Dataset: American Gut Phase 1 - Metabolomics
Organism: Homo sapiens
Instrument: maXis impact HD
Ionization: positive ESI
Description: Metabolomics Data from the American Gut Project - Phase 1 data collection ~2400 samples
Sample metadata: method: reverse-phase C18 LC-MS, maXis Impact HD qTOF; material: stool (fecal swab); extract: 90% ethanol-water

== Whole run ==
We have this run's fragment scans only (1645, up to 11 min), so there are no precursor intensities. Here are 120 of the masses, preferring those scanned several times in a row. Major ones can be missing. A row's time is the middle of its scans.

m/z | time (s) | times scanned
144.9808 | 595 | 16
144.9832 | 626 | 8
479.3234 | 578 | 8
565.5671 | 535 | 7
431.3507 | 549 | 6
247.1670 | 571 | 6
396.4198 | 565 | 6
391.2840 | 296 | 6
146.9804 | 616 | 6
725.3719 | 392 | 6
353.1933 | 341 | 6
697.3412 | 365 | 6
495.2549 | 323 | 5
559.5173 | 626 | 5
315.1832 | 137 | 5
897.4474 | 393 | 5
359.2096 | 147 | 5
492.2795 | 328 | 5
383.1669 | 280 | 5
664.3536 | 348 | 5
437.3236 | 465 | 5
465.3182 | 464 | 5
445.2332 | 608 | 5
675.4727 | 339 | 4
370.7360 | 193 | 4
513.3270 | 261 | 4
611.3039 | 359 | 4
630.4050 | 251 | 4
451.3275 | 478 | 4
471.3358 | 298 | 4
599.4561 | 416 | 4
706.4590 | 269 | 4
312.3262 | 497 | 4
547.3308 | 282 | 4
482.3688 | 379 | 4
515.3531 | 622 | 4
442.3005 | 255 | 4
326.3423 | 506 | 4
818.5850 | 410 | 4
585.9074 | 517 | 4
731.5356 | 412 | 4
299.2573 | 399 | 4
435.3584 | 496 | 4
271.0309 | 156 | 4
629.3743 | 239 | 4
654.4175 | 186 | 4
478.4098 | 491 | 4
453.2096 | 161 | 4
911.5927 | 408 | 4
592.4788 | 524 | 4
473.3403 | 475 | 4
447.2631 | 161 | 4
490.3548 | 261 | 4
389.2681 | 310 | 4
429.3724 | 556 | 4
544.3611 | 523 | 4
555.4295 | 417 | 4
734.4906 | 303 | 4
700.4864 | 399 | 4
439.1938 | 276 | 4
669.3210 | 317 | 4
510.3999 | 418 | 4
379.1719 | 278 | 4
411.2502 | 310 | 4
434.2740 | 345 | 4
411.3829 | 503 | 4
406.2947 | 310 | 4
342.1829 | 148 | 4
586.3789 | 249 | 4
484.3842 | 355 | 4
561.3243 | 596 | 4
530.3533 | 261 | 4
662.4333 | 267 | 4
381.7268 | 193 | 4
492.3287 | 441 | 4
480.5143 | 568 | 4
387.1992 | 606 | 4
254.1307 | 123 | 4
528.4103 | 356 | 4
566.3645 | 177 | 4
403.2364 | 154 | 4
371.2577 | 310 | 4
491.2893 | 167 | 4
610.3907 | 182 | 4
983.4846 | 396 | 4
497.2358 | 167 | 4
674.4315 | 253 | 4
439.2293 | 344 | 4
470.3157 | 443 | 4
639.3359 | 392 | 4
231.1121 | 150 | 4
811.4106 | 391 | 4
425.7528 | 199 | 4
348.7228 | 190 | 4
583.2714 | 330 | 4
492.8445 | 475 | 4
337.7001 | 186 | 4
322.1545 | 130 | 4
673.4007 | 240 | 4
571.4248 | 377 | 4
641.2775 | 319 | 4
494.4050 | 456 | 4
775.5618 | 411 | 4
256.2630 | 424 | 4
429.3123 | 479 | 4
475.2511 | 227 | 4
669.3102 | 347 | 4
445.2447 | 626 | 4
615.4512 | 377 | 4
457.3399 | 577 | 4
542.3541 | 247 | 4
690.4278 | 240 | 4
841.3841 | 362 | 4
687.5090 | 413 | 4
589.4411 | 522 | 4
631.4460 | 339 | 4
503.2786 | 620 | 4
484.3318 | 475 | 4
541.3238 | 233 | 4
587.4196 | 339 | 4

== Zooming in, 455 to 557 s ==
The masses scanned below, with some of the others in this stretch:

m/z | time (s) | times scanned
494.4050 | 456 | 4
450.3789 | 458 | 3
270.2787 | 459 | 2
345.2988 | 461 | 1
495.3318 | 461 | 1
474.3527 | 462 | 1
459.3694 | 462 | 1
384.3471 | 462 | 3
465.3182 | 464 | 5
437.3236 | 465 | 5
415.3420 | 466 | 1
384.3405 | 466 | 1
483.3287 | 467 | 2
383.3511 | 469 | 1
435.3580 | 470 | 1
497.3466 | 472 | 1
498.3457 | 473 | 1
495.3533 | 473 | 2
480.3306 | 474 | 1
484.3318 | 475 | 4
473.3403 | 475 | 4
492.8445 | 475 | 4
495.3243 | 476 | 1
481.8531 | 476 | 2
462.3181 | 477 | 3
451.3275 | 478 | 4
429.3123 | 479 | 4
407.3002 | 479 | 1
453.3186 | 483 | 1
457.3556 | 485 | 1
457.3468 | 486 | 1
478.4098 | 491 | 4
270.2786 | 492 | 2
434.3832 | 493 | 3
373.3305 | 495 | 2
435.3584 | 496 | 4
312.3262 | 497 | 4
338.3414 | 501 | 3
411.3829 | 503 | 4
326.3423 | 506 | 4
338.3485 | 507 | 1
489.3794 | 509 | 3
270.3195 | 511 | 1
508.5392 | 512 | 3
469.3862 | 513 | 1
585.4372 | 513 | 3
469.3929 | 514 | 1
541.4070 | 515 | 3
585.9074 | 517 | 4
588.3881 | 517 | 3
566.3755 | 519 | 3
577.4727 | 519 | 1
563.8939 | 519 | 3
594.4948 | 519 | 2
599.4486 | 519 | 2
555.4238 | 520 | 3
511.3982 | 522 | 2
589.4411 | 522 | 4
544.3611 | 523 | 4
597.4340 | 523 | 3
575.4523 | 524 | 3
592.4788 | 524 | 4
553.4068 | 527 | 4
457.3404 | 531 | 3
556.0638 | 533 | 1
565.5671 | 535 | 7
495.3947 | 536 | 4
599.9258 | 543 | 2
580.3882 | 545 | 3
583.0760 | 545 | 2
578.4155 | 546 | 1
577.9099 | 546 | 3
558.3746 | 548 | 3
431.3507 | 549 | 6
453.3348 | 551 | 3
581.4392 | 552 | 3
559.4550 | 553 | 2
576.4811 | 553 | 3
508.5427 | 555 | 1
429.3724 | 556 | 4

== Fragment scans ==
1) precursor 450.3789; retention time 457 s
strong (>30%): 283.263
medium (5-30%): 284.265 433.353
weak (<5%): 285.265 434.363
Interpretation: Ion formula C24H52NO6+; adduct and structure open. Much of the strong signal is not assigned to this ion.

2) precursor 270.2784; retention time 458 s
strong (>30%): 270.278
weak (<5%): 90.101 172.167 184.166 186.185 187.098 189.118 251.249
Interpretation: Ion formula probably C17H36NO+.

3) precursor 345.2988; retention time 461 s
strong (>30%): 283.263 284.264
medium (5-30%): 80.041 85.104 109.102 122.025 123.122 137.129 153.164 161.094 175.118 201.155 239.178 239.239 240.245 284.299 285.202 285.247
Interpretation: Tentatively 2-(2-hydroxyethoxy)ethyl hexadecanoate, CCCCCCCCCCCCCCCC(=O)OCCOCCO or a related isomer (C20H40O4, [M+H]+). This scan alone may not settle the call.
Peaks:
153.164 = C11H21+ (C9H20O4 lost)
283.263 = C18H35O2+ (C2H6O2 lost)

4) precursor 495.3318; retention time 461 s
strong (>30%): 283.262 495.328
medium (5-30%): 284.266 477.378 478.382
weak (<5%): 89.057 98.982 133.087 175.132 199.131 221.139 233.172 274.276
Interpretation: Ion formula probably C28H47O7+. This scan alone may not settle the call.
Peaks:
283.262 = C18H35O2+
495.328 = C28H47O7+ (precursor)

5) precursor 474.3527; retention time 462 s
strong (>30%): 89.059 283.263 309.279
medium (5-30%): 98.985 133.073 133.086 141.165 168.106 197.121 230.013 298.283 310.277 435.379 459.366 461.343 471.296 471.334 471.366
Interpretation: Small ions: 133.086 C6H13O3+, 89.059 C4H9O2+. Possible markers: 89.059 (polyethylene glycol unit). No formula scored well. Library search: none.

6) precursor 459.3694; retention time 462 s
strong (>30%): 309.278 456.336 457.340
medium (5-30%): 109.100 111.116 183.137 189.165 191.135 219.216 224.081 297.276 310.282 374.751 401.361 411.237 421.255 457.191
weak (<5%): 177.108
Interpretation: C26H51O6+; most likely C26H50O6 as [M+H]+. No structure assigned. Much of the strong signal is not assigned to this ion.

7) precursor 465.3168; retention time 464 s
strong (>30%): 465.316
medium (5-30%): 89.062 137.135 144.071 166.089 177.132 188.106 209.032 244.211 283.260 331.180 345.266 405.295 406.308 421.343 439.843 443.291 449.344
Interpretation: Ion formula probably C25H46NaO6+. This scan alone may not settle the call.

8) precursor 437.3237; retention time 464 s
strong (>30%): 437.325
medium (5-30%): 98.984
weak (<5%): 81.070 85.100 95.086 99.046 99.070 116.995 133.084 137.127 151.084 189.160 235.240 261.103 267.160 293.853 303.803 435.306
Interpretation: Ion formula probably C24H46NaO5+. Another ion of the same compound would help confirm this.
Peaks:
81.070 = C6H9+
95.086 = C7H11+
437.325 = C24H46NaO5+ (precursor)

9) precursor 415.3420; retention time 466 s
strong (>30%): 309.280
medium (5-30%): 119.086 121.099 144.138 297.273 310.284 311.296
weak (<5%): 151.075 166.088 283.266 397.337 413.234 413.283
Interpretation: Tentatively 2-[2-(2-hydroxyethoxy)ethoxy]ethyl (Z)-octadec-9-enoate, CCCCCCCCC=CCCCCCCCC(=O)OCCOCCOCCO or a related isomer (C24H46O5, [M+H]+).
Peaks:
119.086 = C9H11+
151.075 = C9H11O2+
309.280 = C20H37O2+ (C4H10O3 lost)
311.296 = C20H39O2+ (C4H8O3 lost)

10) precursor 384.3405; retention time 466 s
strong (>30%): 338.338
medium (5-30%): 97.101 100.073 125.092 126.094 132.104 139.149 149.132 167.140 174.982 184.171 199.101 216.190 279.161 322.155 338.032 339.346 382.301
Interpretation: Small ions: 149.132 C11H17+, 139.149 C10H19+, 97.101 C7H13+. No formula scored well. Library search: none.

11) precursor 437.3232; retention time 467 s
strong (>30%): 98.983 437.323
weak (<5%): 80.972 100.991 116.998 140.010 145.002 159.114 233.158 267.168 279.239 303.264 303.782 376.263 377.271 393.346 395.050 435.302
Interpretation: Elutes with scan 9, and together they fit one molecule, C24H46O5, as [M+H]+ there and [M+Na]+ here. The ion is then C24H46NaO5+.

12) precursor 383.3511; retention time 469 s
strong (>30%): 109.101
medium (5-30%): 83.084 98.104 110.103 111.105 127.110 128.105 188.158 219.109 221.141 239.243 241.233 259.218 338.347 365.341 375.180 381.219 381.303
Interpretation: Ion formula C24H47O3+; adduct and structure open. This scan alone may not settle the call.
Peaks:
109.101 = C8H13+
365.341 = C24H45O2+ (H2O lost)

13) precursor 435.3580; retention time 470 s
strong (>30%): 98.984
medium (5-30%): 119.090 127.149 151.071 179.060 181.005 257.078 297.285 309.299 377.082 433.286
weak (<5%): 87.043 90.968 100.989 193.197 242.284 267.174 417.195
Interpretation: Tentatively Tris(2-ethylhexyl)phosphate, CCCCC(CC)COP(=O)(OCC(CC)CCCC)OCC(CC)CCCC or a related isomer (C24H51O4P, [M+H]+).
Candidates for C24H51O4P [M+H]+, with the chance of each:
43% Tris(2-ethylhexyl)phosphate, CCCCC(CC)COP(=O)(OCC(CC)CCCC)OCC(CC)CCCC
4% didodecyl hydrogen phosphate, CCCCCCCCCCCCOP(=O)(O)OCCCCCCCCCCCC
53% other
Peaks:
98.984 = H4O4P+

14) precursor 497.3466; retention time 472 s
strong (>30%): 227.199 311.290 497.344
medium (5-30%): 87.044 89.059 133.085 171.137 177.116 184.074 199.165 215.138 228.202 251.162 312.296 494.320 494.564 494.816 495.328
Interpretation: Ion formula probably C26H50NaO7+.

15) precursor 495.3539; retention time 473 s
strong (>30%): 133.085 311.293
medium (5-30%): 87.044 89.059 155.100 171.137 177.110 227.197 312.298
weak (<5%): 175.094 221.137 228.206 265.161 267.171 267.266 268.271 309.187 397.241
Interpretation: Ion formula probably C24H52N2O6P+. This scan alone may not settle the call.
Peaks:
87.044 = C4H7O2+
171.137 = C10H19O2+
311.293 = C20H39O2+ (C4H13N2O4P lost)

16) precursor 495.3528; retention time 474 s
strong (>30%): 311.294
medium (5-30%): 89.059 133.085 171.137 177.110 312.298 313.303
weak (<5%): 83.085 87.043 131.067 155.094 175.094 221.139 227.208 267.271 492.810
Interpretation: Ion formula probably C24H52N2O6P+. This scan alone may not settle the call.
Peaks:
171.137 = C10H19O2+
311.294 = C20H39O2+ (C4H13N2O4P lost)

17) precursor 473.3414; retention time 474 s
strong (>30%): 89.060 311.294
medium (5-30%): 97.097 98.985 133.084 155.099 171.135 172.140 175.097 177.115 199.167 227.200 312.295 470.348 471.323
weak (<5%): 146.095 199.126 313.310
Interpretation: [M+Na]+ of C31H46O2; probably Phylloquinone, CC(=CCC1=C(C)C(=O)c2ccccc2C1=O)CCCC(C)CCCC(C)CCCC(C)C or a near isomer. This scan alone may not settle the call.
Candidates for C31H46O2 [M+Na]+, with the chance of each:
37% Phylloquinone, CC(=CCC1=C(C)C(=O)c2ccccc2C1=O)CCCC(C)CCCC(C)CCCC(C)C
3% Cc1c2c(c3ccccc3c1O)OC(C)(CCCC(C)CCCC(C)CCCC(C)C)C=C2
60% other
Peaks:
227.200 = C14H27O2+
311.294 = C20H39O2+ (C11H7Na lost)
313.310 = C20H41O2+ (C11H5Na lost)

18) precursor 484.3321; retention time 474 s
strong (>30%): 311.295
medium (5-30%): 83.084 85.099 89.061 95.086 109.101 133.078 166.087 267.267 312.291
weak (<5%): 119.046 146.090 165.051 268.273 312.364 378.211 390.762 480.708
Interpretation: Small ions: 109.101 C8H13+, 95.086 C7H11+, 83.084 C6H11+. No formula scored well. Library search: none.

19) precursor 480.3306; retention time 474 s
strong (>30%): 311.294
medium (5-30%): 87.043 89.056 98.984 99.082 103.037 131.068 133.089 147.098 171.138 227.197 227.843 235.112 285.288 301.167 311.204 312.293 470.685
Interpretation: Ion formula probably C27H46NO6+.
Peaks:
87.043 = C4H7O2+
171.138 = C10H19O2+
235.112 = C17H15O+
311.294 = C20H39O2+ (C7H7NO4 lost)

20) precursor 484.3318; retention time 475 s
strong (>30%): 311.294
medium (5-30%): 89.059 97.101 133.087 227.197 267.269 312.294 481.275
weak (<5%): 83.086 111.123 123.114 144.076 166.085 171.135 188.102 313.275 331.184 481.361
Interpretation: Small ions: 133.087 C6H13O3+, 97.101 C7H13+, 89.059 C4H9O2+. No formula scored well. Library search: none.

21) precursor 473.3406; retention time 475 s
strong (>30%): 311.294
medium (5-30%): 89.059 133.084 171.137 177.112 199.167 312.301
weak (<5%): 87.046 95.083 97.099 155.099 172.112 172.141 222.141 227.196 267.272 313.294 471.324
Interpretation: Tentatively Phylloquinone, CC(=CCC1=C(C)C(=O)c2ccccc2C1=O)CCCC(C)CCCC(C)CCCC(C)C or a related isomer (C31H46O2, [M+Na]+). This scan alone may not settle the call.
Peaks:
171.137 = C10H19O2+
311.294 = C20H39O2+ (C11H7Na lost)

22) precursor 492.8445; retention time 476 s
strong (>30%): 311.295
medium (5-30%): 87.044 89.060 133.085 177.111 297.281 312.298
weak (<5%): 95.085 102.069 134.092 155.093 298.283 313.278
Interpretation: Small ions: 89.060 C4H9O2+, 87.044 C4H7O2+. Possible markers: 89.060 (polyethylene glycol unit). No formula scored well. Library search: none.

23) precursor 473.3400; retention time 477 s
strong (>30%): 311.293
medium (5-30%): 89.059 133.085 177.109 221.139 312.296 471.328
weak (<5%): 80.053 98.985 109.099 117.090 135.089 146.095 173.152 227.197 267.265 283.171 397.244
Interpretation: Tentatively Phylloquinone, CC(=CCC1=C(C)C(=O)c2ccccc2C1=O)CCCC(C)CCCC(C)CCCC(C)C or a related isomer (C31H46O2, [M+Na]+). This scan alone may not settle the call.
Peaks:
311.293 = C20H39O2+ (C11H7Na lost)

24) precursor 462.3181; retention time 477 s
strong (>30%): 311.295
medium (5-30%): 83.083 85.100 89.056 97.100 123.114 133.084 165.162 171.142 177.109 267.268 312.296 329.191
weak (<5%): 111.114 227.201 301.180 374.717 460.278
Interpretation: Ion formula probably C27H44NO5+. This scan alone may not settle the call.
Candidates for C27H40O5 [M+NH4]+, with the chance of each:
7% Nummularogenin, CC1CCC2(OC1)OC1CC3C4CCC5CC(O)C(=O)CC5(C)C4CC(=O)C3(C)C1C2C
6% CC1CCC2(OC1)OC1CC3C4CCC5CC(O)CCC5(C)C4C(=O)C(=O)C3(C)C1C2C
5% Kammogenin, CC1CCC2(OC1)OC1CC3C4CC=C5CC(O)C(O)CC5(C)C4CC(=O)C3(C)C1C2C
3% CC1COC2(OC3CC4C5CCC6CC(O)CCC6(C)C5CC(=O)C4(C)C3C2C)C(=O)C1
79% other
Peaks:
97.100 = C7H13+
227.201 = C14H27O2+
267.268 = C18H35O+ (C9H9NO4 lost)
301.180 = C19H25O3+ (C8H19NO2 lost)
311.295 = C20H39O2+ (C7H5NO3 lost)

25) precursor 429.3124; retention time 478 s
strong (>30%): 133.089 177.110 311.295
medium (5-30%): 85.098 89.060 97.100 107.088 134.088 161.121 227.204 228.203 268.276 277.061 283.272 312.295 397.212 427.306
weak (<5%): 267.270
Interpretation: Ion formula probably C26H41N2O3+. This scan alone may not settle the call.

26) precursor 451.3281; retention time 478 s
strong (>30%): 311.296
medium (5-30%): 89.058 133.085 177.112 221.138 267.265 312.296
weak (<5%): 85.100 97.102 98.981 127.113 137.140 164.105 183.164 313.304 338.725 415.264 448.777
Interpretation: Formula candidates: C23H47O8+, score 0.13. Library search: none.

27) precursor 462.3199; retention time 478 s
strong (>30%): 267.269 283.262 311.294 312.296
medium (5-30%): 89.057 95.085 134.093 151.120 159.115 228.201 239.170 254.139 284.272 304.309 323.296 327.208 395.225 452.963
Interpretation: Ion formula probably C27H44NO5+.
Candidates for C27H40O5 [M+NH4]+, with the chance of each:
18% Kammogenin, CC1CCC2(OC1)OC1CC3C4CC=C5CC(O)C(O)CC5(C)C4CC(=O)C3(C)C1C2C
10% CC1CCC2(OC1)OC1CC3C4CCC5CC(O)CCC5(C)C4C(=O)C(=O)C3(C)C1C2C
8% CC1COC2(OC3CC4C5CCC6CC(O)CCC6(C)C5CC(=O)C4(C)C3C2C)C(=O)C1
6% Nummularogenin, CC1CCC2(OC1)OC1CC3C4CCC5CC(O)C(=O)CC5(C)C4CC(=O)C3(C)C1C2C
3% CC1CCC2(OC1)OC1CC3C4CCC5=CC(O)C(O)CC5(C)C4CC(=O)C3(C)C1C2C
55% other
Peaks:
95.085 = C7H11+
254.139 = C13H20NO4+
267.269 = C18H35O+ (C9H9NO4 lost)
283.262 = C18H35O2+ (C9H9NO3 lost)
311.294 = C20H39O2+ (C7H5NO3 lost)

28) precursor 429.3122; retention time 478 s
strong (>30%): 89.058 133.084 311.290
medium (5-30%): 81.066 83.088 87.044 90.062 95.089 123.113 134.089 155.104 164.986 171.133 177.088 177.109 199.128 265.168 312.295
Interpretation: Ion formula probably C26H41N2O3+. This scan alone may not settle the call. Much of the strong signal is not assigned to this ion.

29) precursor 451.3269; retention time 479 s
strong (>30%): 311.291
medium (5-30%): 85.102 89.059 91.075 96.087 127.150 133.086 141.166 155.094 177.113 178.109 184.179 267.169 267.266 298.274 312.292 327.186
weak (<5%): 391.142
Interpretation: Small ions: 91.075 C4H11O2+, 89.059 C4H9O2+. Possible markers: 89.059 (polyethylene glycol unit). No formula scored well. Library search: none.

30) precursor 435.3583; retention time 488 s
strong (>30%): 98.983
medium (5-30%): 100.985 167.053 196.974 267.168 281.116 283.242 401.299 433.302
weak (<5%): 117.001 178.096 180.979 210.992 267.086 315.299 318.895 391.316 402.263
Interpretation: Tentatively Tris(2-ethylhexyl)phosphate, CCCCC(CC)COP(=O)(OCC(CC)CCCC)OCC(CC)CCCC or a related isomer (C24H51O4P, [M+H]+). This scan alone may not settle the call.
Candidates for C24H51O4P [M+H]+, with the chance of each:
35% Tris(2-ethylhexyl)phosphate, CCCCC(CC)COP(=O)(OCC(CC)CCCC)OCC(CC)CCCC
6% didodecyl hydrogen phosphate, CCCCCCCCCCCCOP(=O)(O)OCCCCCCCCCCCC
3% tetracosyl dihydrogen phosphate, CCCCCCCCCCCCCCCCCCCCCCCCOP(=O)(O)O
3% trioctyl phosphate, CCCCCCCCOP(=O)(OCCCCCCCC)OCCCCCCCC
53% other
Peaks:
98.983 = H4O4P+

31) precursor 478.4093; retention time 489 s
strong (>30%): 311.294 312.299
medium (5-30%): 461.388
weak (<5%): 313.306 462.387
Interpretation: Ion formula C26H56NO6+; adduct and structure open. Much of the strong signal is not assigned to this ion.

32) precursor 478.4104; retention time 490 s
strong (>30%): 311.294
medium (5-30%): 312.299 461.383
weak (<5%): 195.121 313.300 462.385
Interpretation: Ion formula C26H56NO6+; adduct and structure open. Much of the strong signal is not assigned to this ion.

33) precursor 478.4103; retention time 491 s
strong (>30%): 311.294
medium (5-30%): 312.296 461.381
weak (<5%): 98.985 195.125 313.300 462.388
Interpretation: Ion formula C26H56NO6+; adduct and structure open. Much of the strong signal is not assigned to this ion.

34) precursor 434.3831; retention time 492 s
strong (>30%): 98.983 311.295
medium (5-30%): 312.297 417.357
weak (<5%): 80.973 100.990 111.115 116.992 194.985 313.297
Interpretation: Ion formula C24H52NO5+; adduct and structure open. Much of the strong signal is not assigned to this ion.

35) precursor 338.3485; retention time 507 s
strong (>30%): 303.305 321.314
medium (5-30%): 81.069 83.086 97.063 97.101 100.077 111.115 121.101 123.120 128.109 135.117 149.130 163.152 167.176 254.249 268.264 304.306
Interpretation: Small ions: 135.117 C10H15+, 121.101 C9H13+, 97.101 C7H13+, 83.086 C6H11+. No formula scored well. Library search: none.

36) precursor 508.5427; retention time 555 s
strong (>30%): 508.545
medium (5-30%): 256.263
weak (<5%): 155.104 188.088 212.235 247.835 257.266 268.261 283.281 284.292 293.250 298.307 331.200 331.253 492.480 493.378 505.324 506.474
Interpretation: Ion formula probably C34H70NO+.

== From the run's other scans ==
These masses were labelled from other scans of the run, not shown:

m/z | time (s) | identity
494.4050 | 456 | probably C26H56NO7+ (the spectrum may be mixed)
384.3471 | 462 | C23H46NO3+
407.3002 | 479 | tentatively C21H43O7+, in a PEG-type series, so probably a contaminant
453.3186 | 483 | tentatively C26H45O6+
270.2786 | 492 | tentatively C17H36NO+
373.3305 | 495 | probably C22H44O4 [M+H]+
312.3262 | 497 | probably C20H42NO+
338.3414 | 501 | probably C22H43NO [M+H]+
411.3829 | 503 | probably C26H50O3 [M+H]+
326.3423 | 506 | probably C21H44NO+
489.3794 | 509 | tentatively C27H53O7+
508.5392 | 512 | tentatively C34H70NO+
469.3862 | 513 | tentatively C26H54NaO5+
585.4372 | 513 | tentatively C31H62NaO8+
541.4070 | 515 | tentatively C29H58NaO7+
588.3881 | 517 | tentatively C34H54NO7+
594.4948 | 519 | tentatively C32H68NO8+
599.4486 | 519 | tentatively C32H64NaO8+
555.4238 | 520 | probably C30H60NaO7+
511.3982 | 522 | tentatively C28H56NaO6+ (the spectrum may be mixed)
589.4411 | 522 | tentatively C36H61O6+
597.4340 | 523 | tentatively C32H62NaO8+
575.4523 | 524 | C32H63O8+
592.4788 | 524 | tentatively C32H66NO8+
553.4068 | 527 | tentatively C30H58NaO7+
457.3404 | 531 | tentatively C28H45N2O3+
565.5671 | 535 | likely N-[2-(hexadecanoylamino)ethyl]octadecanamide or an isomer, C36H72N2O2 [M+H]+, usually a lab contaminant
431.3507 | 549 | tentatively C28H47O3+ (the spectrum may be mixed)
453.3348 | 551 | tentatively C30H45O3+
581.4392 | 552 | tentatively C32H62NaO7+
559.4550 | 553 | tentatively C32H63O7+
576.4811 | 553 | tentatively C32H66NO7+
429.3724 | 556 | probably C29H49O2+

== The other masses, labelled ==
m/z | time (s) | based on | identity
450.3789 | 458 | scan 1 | probably C24H52NO6+ (the spectrum may be mixed)
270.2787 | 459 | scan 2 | tentatively C17H36NO+
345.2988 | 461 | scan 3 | tentatively 2-(2-hydroxyethoxy)ethyl hexadecanoate or an isomer, C20H40O4 [M+H]+, usually a lab contaminant
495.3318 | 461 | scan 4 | tentatively C28H47O7+
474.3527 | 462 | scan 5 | unknown
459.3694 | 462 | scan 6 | probably C26H50O6 [M+H]+ (the spectrum may be mixed)
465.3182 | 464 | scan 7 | tentatively C25H46NaO6+
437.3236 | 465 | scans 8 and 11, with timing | probably [M+Na]+ of the molecule that gives 415.3420 (C24H46O5), usually a lab contaminant
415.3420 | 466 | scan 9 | tentatively 2-[2-(2-hydroxyethoxy)ethoxy]ethyl (Z)-octadec-9-enoate or an isomer, C24H46O5 [M+H]+, usually a lab contaminant
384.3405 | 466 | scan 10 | unknown
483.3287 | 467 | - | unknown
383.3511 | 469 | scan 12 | probably C24H47O3+
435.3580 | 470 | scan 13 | tentatively Tris(2-ethylhexyl)phosphate or an isomer, C24H51O4P [M+H]+, usually a lab contaminant
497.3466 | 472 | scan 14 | tentatively C26H50NaO7+
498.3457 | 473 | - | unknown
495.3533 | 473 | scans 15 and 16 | tentatively C24H52N2O6P+
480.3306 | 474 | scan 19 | tentatively C27H46NO6+
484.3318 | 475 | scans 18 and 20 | unknown
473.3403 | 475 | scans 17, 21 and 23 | likely Phylloquinone or an isomer, C31H46O2 [M+Na]+, though it lies in a PEG-type series
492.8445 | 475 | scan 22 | unknown
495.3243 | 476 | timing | probably [M+2Na-H]+ of the molecule that gives 473.3403 (likely Phylloquinone or an isomer), though it lies in a PEG-type series
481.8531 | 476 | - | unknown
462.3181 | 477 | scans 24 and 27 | tentatively C27H44NO5+
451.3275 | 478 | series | likely a PEG-type polymer or detergent, one of a series 44.026 Da apart in neutral mass
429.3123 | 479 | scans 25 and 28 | tentatively C26H41N2O3+
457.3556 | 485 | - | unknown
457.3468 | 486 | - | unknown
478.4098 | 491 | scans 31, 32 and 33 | probably C26H56NO6+ (the spectrum may be mixed)
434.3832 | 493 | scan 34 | probably C24H52NO5+ (the spectrum may be mixed)
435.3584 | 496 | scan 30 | tentatively Tris(2-ethylhexyl)phosphate or an isomer, C24H51O4P [M+H]+, usually a lab contaminant
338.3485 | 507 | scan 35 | unknown
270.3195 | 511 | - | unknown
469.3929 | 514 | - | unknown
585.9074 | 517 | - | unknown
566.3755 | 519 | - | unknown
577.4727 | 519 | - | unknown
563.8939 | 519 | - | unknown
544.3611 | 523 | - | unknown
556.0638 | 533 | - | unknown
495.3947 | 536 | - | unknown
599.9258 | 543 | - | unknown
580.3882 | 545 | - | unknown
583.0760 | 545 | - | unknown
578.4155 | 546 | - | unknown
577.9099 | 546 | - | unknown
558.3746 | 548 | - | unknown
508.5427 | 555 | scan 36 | tentatively C34H70NO+

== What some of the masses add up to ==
- At 466 s, 2 masses probably come from one molecule, tentatively 2-[2-(2-hydroxyethoxy)ethoxy]ethyl (Z)-octadec-9-enoate or an isomer (C24H46O5), usually a lab contaminant: 415.3420 [M+H]+ and 437.3236 [M+Na]+.
- At 475 s, 2 masses probably come from one molecule, likely Phylloquinone or an isomer (C31H46O2), though it lies in a PEG-type series: 473.3403 [M+Na]+ and 495.3243 [M+2Na-H]+.